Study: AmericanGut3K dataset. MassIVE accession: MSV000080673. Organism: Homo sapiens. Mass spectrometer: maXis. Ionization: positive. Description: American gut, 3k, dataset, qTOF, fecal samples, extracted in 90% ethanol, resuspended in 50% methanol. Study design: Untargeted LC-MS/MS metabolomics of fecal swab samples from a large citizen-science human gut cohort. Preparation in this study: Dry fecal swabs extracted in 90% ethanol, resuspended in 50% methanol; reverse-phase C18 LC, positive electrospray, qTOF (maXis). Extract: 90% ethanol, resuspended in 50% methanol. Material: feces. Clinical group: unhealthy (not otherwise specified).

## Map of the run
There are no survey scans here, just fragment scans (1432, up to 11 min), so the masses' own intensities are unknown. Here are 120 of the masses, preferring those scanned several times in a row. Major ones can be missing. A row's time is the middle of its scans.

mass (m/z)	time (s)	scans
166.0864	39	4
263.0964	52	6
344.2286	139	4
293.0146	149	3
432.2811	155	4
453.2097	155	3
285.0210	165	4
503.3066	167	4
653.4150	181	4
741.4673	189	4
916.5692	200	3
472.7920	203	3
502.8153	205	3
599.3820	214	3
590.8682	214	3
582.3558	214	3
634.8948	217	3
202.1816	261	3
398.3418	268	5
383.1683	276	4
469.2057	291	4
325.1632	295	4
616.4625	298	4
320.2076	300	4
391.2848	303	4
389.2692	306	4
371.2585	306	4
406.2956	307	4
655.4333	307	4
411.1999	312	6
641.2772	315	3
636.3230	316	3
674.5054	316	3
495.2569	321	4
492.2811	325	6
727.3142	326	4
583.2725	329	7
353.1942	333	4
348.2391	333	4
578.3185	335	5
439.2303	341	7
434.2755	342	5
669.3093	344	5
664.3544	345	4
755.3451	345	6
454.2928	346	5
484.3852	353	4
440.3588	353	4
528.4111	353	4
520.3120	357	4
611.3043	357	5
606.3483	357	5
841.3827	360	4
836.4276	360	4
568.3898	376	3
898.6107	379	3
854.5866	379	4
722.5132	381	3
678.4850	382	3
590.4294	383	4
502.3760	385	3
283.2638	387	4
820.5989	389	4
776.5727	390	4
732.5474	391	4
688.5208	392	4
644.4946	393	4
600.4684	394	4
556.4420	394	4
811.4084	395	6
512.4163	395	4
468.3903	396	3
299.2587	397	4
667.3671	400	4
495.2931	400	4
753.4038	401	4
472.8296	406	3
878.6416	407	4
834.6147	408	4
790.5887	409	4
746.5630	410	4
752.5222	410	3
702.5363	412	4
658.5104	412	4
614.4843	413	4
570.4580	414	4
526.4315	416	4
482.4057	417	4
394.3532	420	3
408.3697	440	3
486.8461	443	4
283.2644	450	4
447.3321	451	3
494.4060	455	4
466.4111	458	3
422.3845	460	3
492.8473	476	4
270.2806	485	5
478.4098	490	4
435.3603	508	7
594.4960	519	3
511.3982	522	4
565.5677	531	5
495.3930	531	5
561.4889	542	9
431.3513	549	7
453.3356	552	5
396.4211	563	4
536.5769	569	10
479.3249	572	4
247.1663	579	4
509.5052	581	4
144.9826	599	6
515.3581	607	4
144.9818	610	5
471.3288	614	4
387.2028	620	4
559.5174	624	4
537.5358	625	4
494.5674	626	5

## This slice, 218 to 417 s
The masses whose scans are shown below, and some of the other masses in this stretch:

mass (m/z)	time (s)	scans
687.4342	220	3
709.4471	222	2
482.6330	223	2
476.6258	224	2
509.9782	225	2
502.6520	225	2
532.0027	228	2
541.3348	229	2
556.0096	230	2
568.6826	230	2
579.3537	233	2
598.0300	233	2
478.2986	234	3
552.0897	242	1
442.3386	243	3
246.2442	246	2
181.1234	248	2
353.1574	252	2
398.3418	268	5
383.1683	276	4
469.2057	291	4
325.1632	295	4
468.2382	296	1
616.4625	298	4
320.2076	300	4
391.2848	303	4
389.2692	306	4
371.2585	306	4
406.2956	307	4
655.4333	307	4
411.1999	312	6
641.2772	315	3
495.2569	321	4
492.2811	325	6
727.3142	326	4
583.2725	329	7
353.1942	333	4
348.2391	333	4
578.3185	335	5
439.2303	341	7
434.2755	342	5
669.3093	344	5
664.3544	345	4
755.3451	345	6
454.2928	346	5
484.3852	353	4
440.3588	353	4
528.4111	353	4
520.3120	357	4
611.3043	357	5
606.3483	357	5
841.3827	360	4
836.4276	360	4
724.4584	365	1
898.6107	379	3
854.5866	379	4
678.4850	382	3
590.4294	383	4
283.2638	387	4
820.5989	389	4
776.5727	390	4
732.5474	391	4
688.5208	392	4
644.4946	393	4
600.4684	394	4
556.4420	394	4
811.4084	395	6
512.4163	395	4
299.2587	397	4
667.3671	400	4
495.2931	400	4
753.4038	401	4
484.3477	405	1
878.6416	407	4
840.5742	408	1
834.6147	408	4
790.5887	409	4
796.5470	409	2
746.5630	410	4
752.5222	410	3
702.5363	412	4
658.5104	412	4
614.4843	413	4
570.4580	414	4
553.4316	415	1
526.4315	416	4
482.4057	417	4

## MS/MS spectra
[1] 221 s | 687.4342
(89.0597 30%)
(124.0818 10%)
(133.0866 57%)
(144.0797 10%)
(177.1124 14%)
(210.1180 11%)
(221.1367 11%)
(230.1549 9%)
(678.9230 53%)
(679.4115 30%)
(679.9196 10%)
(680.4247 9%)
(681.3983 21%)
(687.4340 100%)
Small ions: 144.0797 C10H10N+, 89.0597 C4H9O2+. Possible markers: 89.0597 (polyethylene glycol unit). No formula scored well. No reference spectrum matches.

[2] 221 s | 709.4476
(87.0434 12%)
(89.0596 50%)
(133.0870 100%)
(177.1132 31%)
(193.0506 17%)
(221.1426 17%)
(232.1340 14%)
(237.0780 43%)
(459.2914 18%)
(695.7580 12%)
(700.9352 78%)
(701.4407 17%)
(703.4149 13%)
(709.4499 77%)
Best ion formula, uncertain: C34H65N2O13+. This ion alone may not settle the call.

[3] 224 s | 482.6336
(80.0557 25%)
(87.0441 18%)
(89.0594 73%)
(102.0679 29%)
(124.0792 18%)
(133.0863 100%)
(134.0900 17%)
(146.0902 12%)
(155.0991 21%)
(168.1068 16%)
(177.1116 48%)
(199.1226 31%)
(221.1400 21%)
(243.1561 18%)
Small ions: 89.0594 C4H9O2+, 87.0441 C4H7O2+. Possible markers: 89.0594 (polyethylene glycol unit). No formula scored well. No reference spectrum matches.

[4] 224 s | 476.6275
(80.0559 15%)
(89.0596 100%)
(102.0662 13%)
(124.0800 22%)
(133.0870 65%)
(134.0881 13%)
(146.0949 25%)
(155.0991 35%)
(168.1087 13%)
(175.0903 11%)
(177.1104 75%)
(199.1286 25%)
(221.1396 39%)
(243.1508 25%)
Small ions: 89.0596 C4H9O2+. Possible markers: 89.0596 (polyethylene glycol unit). No formula scored well. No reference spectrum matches.

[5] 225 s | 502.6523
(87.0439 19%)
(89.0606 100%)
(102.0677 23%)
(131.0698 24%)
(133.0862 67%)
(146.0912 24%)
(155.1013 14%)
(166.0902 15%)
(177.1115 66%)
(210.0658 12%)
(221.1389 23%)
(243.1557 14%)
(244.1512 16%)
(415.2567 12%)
Small ions: 146.0912 C5H12N3O2+, 87.0439 C4H7O2+. No formula scored well. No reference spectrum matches.

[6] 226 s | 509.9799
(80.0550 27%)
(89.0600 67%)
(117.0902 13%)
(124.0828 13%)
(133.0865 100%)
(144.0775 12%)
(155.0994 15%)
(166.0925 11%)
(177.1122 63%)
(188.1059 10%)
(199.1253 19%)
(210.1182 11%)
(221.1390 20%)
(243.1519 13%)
Small ions: 89.0600 C4H9O2+. Possible markers: 89.0600 (polyethylene glycol unit). No formula scored well. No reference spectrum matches.

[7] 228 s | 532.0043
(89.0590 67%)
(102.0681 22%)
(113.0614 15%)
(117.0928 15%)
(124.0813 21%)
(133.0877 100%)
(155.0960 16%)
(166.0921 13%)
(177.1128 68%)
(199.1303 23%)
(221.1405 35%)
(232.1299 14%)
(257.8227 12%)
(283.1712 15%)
Small ions: 89.0590 C4H9O2+. Possible markers: 89.0590 (polyethylene glycol unit). No formula scored well. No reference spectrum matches.

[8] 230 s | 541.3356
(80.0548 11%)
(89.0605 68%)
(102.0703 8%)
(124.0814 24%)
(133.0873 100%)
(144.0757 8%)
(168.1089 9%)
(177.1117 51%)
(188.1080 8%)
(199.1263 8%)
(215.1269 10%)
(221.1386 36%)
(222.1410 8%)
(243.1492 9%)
Small ions: 144.0757 C5H10N3O2+, 89.0605 C4H9O2+. Possible markers: 89.0605 (polyethylene glycol unit). No formula scored well. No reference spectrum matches.

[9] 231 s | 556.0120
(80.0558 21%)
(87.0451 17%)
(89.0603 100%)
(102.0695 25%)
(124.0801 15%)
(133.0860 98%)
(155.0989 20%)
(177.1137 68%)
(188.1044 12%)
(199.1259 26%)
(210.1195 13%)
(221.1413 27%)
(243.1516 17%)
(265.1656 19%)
Small ions: 89.0603 C4H9O2+. Possible markers: 89.0603 (polyethylene glycol unit). No formula scored well. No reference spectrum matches.

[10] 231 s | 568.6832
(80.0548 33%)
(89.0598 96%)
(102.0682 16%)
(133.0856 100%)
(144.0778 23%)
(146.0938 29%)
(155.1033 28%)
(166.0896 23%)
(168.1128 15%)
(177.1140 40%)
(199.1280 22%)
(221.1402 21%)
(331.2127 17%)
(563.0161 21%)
Small ions: 89.0598 C4H9O2+. Possible markers: 89.0598 (polyethylene glycol unit). No formula scored well. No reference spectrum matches.

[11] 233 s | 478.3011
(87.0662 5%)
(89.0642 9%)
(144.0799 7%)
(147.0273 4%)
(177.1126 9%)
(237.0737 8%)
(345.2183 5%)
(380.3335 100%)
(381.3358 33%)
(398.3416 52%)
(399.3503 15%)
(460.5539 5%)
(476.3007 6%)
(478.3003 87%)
Best ion formula, uncertain: C27H44NO4S+.

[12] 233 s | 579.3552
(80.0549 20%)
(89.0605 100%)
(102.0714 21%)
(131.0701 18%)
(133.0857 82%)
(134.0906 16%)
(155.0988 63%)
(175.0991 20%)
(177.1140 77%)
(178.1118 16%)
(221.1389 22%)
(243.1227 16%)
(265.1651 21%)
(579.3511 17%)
Best ion formula, uncertain: C32H51O9+. This scan alone may not settle the call.

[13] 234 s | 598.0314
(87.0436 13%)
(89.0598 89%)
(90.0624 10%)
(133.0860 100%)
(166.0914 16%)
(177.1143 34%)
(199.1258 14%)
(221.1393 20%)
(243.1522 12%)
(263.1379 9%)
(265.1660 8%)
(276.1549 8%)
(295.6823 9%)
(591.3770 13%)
Small ions: 89.0598 C4H9O2+, 87.0436 C4H7O2+. Possible markers: 89.0598 (polyethylene glycol unit). No formula scored well. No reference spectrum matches.

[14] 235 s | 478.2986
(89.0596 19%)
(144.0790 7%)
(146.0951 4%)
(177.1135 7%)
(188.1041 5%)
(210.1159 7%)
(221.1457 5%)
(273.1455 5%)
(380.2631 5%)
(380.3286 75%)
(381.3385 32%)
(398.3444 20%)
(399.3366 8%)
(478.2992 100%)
Best ion formula, uncertain: C27H44NO4S+. (p = 0.63).
Annotated peaks: m/z 478.2992 C27H44NO4S+ (precursor); m/z 381.3385 C27H43N+•; m/z 380.3286 C27H42N+ loss of H2O4S; m/z 380.2631 C22H38NO2S+ loss of C5H6O2; m/z 210.1159 C8H20NO3S+; m/z 146.0951 C10H12N+

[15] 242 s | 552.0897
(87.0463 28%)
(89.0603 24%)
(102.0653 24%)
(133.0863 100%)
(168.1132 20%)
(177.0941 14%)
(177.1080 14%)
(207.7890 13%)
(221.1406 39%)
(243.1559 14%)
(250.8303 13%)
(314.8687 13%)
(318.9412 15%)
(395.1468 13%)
Small ions: 102.0653 C3H8N3O+, 89.0603 C4H9O2+. Possible markers: 89.0603 (polyethylene glycol unit). No formula scored well. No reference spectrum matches.

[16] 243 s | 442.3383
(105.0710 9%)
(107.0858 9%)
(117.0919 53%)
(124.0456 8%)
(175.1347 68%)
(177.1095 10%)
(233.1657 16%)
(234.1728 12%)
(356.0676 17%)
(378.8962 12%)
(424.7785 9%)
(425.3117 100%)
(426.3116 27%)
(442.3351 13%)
Best ion formula, uncertain: C21H48NO8+. (p = 0.58).
Annotated peaks: m/z 442.3351 C21H48NO8+ (precursor); m/z 425.3117 C21H45O8+ loss of NH3; m/z 175.1347 C12H17N+•; m/z 107.0858 C8H11+

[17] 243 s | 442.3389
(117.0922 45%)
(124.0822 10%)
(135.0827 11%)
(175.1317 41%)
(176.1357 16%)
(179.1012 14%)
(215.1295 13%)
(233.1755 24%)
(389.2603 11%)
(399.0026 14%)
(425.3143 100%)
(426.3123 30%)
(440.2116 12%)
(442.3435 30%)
Best ion formula, uncertain: C21H48NO8+. This scan alone may not settle the call.

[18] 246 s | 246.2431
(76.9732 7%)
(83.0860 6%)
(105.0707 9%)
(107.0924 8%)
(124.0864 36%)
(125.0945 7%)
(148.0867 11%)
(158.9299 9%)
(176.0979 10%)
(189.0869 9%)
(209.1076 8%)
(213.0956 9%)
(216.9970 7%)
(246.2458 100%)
No formula scored well. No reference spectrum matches.

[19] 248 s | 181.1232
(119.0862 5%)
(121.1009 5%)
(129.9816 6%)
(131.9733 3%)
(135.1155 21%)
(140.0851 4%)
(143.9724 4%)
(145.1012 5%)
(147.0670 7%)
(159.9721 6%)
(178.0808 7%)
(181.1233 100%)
C11H17O2+; most likely C11H16O2 as [M+H]+. No structure assigned. This scan alone may not settle the call. (p = 0.82).
Chance of each structure for C11H16O2 [M+H]+: Dihydroactinidiolide, CC1(C)CCCC2(C)OC(=O)C=C12: 39%; 9-oxatricyclo[6.2.2.01,6]dodecan-10-one, O=C1OC2CCC13CCCCC3C2: 4%; 3-methyl-5,5-bis(prop-2-enyl)oxolan-2-one, C=CCC1(CC=C)CC(C)C(=O)O1: 4%; none of these: 53%
Annotated peaks: m/z 181.1233 C11H17O2+ (precursor); m/z 145.1012 C11H13+ loss of 2 H2O; m/z 135.1155 C10H15+ loss of CH2O2; m/z 121.1009 C9H13+ loss of C2H4O2; m/z 119.0862 C9H11+ loss of C2H6O2

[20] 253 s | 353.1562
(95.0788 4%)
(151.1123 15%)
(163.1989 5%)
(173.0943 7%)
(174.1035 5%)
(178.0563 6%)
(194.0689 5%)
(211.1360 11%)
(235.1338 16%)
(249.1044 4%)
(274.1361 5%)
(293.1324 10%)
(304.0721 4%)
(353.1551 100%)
Composition C16H26NaO7+; not identified further. This scan alone may not settle the call.

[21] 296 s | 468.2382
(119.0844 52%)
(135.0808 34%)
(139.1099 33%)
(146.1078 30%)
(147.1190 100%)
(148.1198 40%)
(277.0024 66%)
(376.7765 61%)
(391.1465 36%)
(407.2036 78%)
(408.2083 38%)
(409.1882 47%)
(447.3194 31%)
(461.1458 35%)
Small ions: 135.0808 C9H11O+. No formula scored well. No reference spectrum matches.

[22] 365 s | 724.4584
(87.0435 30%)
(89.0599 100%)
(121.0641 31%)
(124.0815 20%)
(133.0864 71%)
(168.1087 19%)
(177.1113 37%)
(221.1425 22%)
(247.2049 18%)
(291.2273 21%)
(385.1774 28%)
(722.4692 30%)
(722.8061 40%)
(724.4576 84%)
Small ions: 89.0599 C4H9O2+, 87.0435 C4H7O2+. Possible markers: 89.0599 (polyethylene glycol unit). No formula scored well. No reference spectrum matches.

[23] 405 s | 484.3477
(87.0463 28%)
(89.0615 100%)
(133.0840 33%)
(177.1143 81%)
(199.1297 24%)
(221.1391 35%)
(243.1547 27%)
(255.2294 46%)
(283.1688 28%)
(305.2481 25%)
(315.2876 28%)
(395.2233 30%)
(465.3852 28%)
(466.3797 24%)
No formula scored well. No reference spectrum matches.

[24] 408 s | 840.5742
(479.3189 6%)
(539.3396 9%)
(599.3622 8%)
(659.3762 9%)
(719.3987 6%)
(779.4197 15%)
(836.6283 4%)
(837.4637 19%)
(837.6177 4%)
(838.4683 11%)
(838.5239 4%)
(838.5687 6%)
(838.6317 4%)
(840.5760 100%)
Best ion formula, uncertain: C44H84NNaO10P+. This ion alone may not settle the call.

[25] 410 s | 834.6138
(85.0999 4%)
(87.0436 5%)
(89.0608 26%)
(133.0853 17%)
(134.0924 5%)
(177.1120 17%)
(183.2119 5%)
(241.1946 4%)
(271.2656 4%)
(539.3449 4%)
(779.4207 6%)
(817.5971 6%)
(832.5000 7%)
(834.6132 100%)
Best ion formula, uncertain: C41H88NO15+. This scan alone may not settle the call.

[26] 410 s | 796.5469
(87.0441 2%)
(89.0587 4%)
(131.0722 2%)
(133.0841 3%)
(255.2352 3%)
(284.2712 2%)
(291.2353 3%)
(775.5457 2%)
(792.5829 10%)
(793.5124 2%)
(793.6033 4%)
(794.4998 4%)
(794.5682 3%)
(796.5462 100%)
Small ions: 89.0587 C4H9O2+, 87.0441 C4H7O2+. Possible markers: 89.0587 (polyethylene glycol unit). No formula scored well. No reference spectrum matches.

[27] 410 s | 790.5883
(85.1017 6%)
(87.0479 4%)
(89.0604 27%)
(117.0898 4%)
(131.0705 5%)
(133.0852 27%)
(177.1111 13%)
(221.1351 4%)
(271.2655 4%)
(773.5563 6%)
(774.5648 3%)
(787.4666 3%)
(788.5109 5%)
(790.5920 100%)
C39H84NO14+; most likely C39H80O14 as [M+NH4]+. No structure assigned. (p = 0.87). Likely class: Organooxygen compounds.
Chance of each structure for C39H80O14 [M+NH4]+: CCCCCCCCCCCCCOCCOCCOCCOCCOCCOCCOCCOCCOCCOCCOCCOCCOCCO: 37%; CC(C)CCCCCCCCCCOCCOCCOCCOCCOCCOCCOCCOCCOCCOCCOCCOCCOCCO: 6%; none of these: 57%
Annotated peaks: m/z 790.5920 C39H84NO14+ (precursor); m/z 773.5563 C39H81O14+ loss of NH3; m/z 131.0705 C6H11O3+; m/z 117.0898 C6H13O2+; m/z 89.0604 C4H9O2+; m/z 85.1017 C6H13+

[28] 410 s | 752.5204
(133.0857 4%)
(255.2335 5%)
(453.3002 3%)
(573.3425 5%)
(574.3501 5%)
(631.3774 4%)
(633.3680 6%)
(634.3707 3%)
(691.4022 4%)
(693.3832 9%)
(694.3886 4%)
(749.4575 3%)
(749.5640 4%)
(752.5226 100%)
Best ion formula, uncertain: C42H75NO8P+. This scan alone may not settle the call.

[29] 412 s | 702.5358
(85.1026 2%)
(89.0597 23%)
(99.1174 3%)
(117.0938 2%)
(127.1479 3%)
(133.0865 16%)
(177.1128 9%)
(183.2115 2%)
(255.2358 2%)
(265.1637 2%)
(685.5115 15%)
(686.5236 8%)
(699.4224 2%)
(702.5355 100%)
Tentatively CCCCCCCCCCCCCOCCOCCOCCOCCOCCOCCOCCOCCOCCOCCOCCO or a related isomer (C35H72O12, [M+NH4]+). (p = 0.51). Likely class: Organooxygen compounds.
Chance of each structure for C35H72O12 [M+NH4]+: CCCCCCCCCCCCCOCCOCCOCCOCCOCCOCCOCCOCCOCCOCCOCCO: 41%; CC(C)CCCCCCCCCCOCCOCCOCCOCCOCCOCCOCCOCCOCCOCCOCCO: 7%; none of these: 52%
Annotated peaks: m/z 702.5355 C35H76NO12+ (precursor); m/z 685.5115 C35H73O12+ loss of NH3; m/z 265.1637 C12H25O6+; m/z 183.2115 C13H27+; m/z 127.1479 C9H19+; m/z 99.1174 C7H15+; m/z 89.0597 C4H9O2+

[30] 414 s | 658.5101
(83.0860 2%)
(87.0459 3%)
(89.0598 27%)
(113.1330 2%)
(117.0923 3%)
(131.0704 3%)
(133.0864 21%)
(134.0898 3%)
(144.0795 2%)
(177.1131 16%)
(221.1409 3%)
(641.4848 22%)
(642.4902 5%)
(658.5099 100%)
Tentatively C13-Alcohol-10-ethoxylate, CCCCCCCCCCCCCOCCOCCOCCOCCOCCOCCOCCOCCOCCOCCO or a related isomer (C33H68O11, [M+NH4]+). (p = 0.51). Likely class: Organooxygen compounds.
Chance of each structure for C33H68O11 [M+NH4]+: C13-Alcohol-10-ethoxylate, CCCCCCCCCCCCCOCCOCCOCCOCCOCCOCCOCCOCCOCCOCCO: 40%; CC(C)CCCCCCCCCCOCCOCCOCCOCCOCCOCCOCCOCCOCCOCCO: 7%; none of these: 53%
Annotated peaks: m/z 658.5099 C33H72NO11+ (precursor); m/z 641.4848 C33H69O11+ loss of NH3; m/z 221.1409 C13H19NO2+•; m/z 131.0704 C6H11O3+; m/z 113.1330 C8H17+; m/z 89.0598 C4H9O2+; m/z 83.0860 C6H11+

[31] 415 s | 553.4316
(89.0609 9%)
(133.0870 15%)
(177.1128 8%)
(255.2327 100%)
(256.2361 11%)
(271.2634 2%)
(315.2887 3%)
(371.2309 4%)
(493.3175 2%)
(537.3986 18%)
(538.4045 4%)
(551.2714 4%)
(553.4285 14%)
C29H61O9+; most likely C29H60O9 as [M+H]+. No structure assigned. (p = 0.91). Likely class: Organooxygen compounds. This scan alone may not settle the call.
Chance of each structure for C29H60O9 [M+H]+: CCCCCCCCCCCCCOCCOCCOCCOCCOCCOCCOCCOCCO: 32%; CC(C)CCCCCCCCCCOCCOCCOCCOCCOCCOCCOCCOCCO: 4%; none of these: 64%
Annotated peaks: m/z 553.4285 C29H61O9+ (precursor); m/z 537.3986 C28H57O9+ loss of CH4; m/z 255.2327 C16H31O2+

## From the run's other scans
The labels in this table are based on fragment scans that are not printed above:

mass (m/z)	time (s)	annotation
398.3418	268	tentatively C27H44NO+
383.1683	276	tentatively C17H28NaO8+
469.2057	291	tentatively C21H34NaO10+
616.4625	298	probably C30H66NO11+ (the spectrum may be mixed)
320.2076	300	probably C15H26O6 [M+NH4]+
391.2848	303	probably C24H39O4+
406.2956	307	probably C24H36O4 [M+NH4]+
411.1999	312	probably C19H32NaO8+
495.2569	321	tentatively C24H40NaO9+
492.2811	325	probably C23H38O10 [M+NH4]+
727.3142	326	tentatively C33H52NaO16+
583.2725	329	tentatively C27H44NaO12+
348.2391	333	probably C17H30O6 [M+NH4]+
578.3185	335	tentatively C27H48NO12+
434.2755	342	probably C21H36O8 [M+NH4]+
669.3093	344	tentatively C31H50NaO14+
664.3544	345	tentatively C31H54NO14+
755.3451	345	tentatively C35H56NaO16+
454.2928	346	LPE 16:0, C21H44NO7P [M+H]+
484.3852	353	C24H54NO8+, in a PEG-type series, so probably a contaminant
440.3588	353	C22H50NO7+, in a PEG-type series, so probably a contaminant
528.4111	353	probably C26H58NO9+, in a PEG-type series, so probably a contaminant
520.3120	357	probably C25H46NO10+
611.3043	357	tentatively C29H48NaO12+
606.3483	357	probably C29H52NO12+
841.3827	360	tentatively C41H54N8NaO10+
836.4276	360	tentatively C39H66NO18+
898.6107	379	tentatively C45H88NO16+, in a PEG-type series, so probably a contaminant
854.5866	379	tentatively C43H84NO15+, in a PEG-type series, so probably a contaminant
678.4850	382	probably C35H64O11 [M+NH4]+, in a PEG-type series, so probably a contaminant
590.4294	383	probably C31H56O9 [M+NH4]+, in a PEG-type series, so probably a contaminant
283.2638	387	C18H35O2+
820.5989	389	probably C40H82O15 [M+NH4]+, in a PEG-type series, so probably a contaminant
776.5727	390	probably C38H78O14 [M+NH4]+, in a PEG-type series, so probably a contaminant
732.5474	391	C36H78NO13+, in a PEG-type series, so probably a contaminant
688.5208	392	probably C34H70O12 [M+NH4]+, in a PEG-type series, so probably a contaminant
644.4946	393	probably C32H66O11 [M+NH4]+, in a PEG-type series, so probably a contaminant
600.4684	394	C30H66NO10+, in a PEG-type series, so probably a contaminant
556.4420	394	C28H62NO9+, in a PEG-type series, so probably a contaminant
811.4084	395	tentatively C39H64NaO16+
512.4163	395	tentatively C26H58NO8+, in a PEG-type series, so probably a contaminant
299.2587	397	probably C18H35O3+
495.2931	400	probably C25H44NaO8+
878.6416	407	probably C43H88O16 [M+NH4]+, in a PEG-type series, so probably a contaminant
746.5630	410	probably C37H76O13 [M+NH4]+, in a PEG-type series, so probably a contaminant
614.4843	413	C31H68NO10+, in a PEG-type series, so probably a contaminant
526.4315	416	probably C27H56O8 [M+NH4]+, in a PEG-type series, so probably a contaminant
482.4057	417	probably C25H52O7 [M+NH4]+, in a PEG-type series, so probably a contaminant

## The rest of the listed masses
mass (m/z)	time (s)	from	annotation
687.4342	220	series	probably a PEG-type polymer or detergent, one of a series 44.026 Da apart in neutral mass
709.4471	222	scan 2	tentatively C34H65N2O13+
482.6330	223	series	probably a PEG-type polymer or detergent, one of a series 44.026 Da apart in neutral mass
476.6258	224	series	probably a PEG-type polymer or detergent, one of a series 44.026 Da apart in neutral mass
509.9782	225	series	probably a PEG-type polymer or detergent, one of a series 44.026 Da apart in neutral mass
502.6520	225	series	probably a PEG-type polymer or detergent, one of a series 44.026 Da apart in neutral mass
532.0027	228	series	probably a PEG-type polymer or detergent, one of a series 44.026 Da apart in neutral mass
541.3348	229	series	probably a PEG-type polymer or detergent, one of a series 44.026 Da apart in neutral mass
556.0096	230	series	probably a PEG-type polymer or detergent, one of a series 44.026 Da apart in neutral mass
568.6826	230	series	probably a PEG-type polymer or detergent, one of a series 44.026 Da apart in neutral mass
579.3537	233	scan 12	tentatively C32H51O9+, in a PEG-type series, so probably a contaminant
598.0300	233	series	probably a PEG-type polymer or detergent, one of a series 44.026 Da apart in neutral mass
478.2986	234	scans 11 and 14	tentatively C27H44NO4S+
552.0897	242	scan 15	unlabelled
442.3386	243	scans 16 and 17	tentatively C21H48NO8+
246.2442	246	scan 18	unlabelled
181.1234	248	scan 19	probably C11H16O2 [M+H]+
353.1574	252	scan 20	probably C16H26NaO7+
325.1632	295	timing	probably [M+Na]+ of the molecule that gives 320.2076 (C15H26O6)
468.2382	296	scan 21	unlabelled
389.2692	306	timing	probably [M+H]+ of the molecule that gives 406.2956 (C24H36O4)
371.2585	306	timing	probably [M+H-H2O]+ of the molecule that gives 406.2956 (C24H36O4)
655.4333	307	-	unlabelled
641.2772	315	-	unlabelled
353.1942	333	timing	probably [M+Na]+ of the molecule that gives 348.2391 (C17H30O6)
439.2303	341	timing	probably [M+Na]+ of the molecule that gives 434.2755 (C21H36O8)
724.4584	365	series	probably a PEG-type polymer or detergent, one of a series 44.026 Da apart in neutral mass
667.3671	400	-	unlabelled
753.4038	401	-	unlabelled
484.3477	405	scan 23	unlabelled
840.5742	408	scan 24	tentatively C44H84NNaO10P+
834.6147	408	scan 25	tentatively C41H88NO15+, in a PEG-type series, so probably a contaminant
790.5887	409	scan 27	probably C39H80O14 [M+NH4]+, in a PEG-type series, so probably a contaminant
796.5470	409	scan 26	unlabelled
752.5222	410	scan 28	tentatively C42H75NO8P+
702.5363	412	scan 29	tentatively CCCCCCCCCCCCCOCCOCCOCCOCCOCCOCCOCCOCCOCCOCCOCCO or an isomer, C35H72O12 [M+NH4]+, usually a lab contaminant
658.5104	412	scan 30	tentatively C13-Alcohol-10-ethoxylate or an isomer, C33H68O11 [M+NH4]+, usually a lab contaminant
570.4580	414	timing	probably [M+NH4]+ of the molecule that gives 553.4316 (C29H60O9)
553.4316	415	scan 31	probably C29H60O9 [M+H]+

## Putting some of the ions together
- At 300 s, 2 masses probably come from one molecule, C15H26O6: 320.2076 [M+NH4]+ and 325.1632 [M+Na]+.
- At 307 s, 3 masses probably come from one molecule, C24H36O4: 406.2956 [M+NH4]+, 389.2692 [M+H]+ and 371.2585 [M+H-H2O]+.
- At 333 s, 2 masses probably come from one molecule, C17H30O6: 348.2391 [M+NH4]+ and 353.1942 [M+Na]+.
- At 342 s, 2 masses probably come from one molecule, C21H36O8: 434.2755 [M+NH4]+ and 439.2303 [M+Na]+.
- At 415 s, 2 masses probably come from one molecule, C29H60O9: 553.4316 [M+H]+ and 570.4580 [M+NH4]+.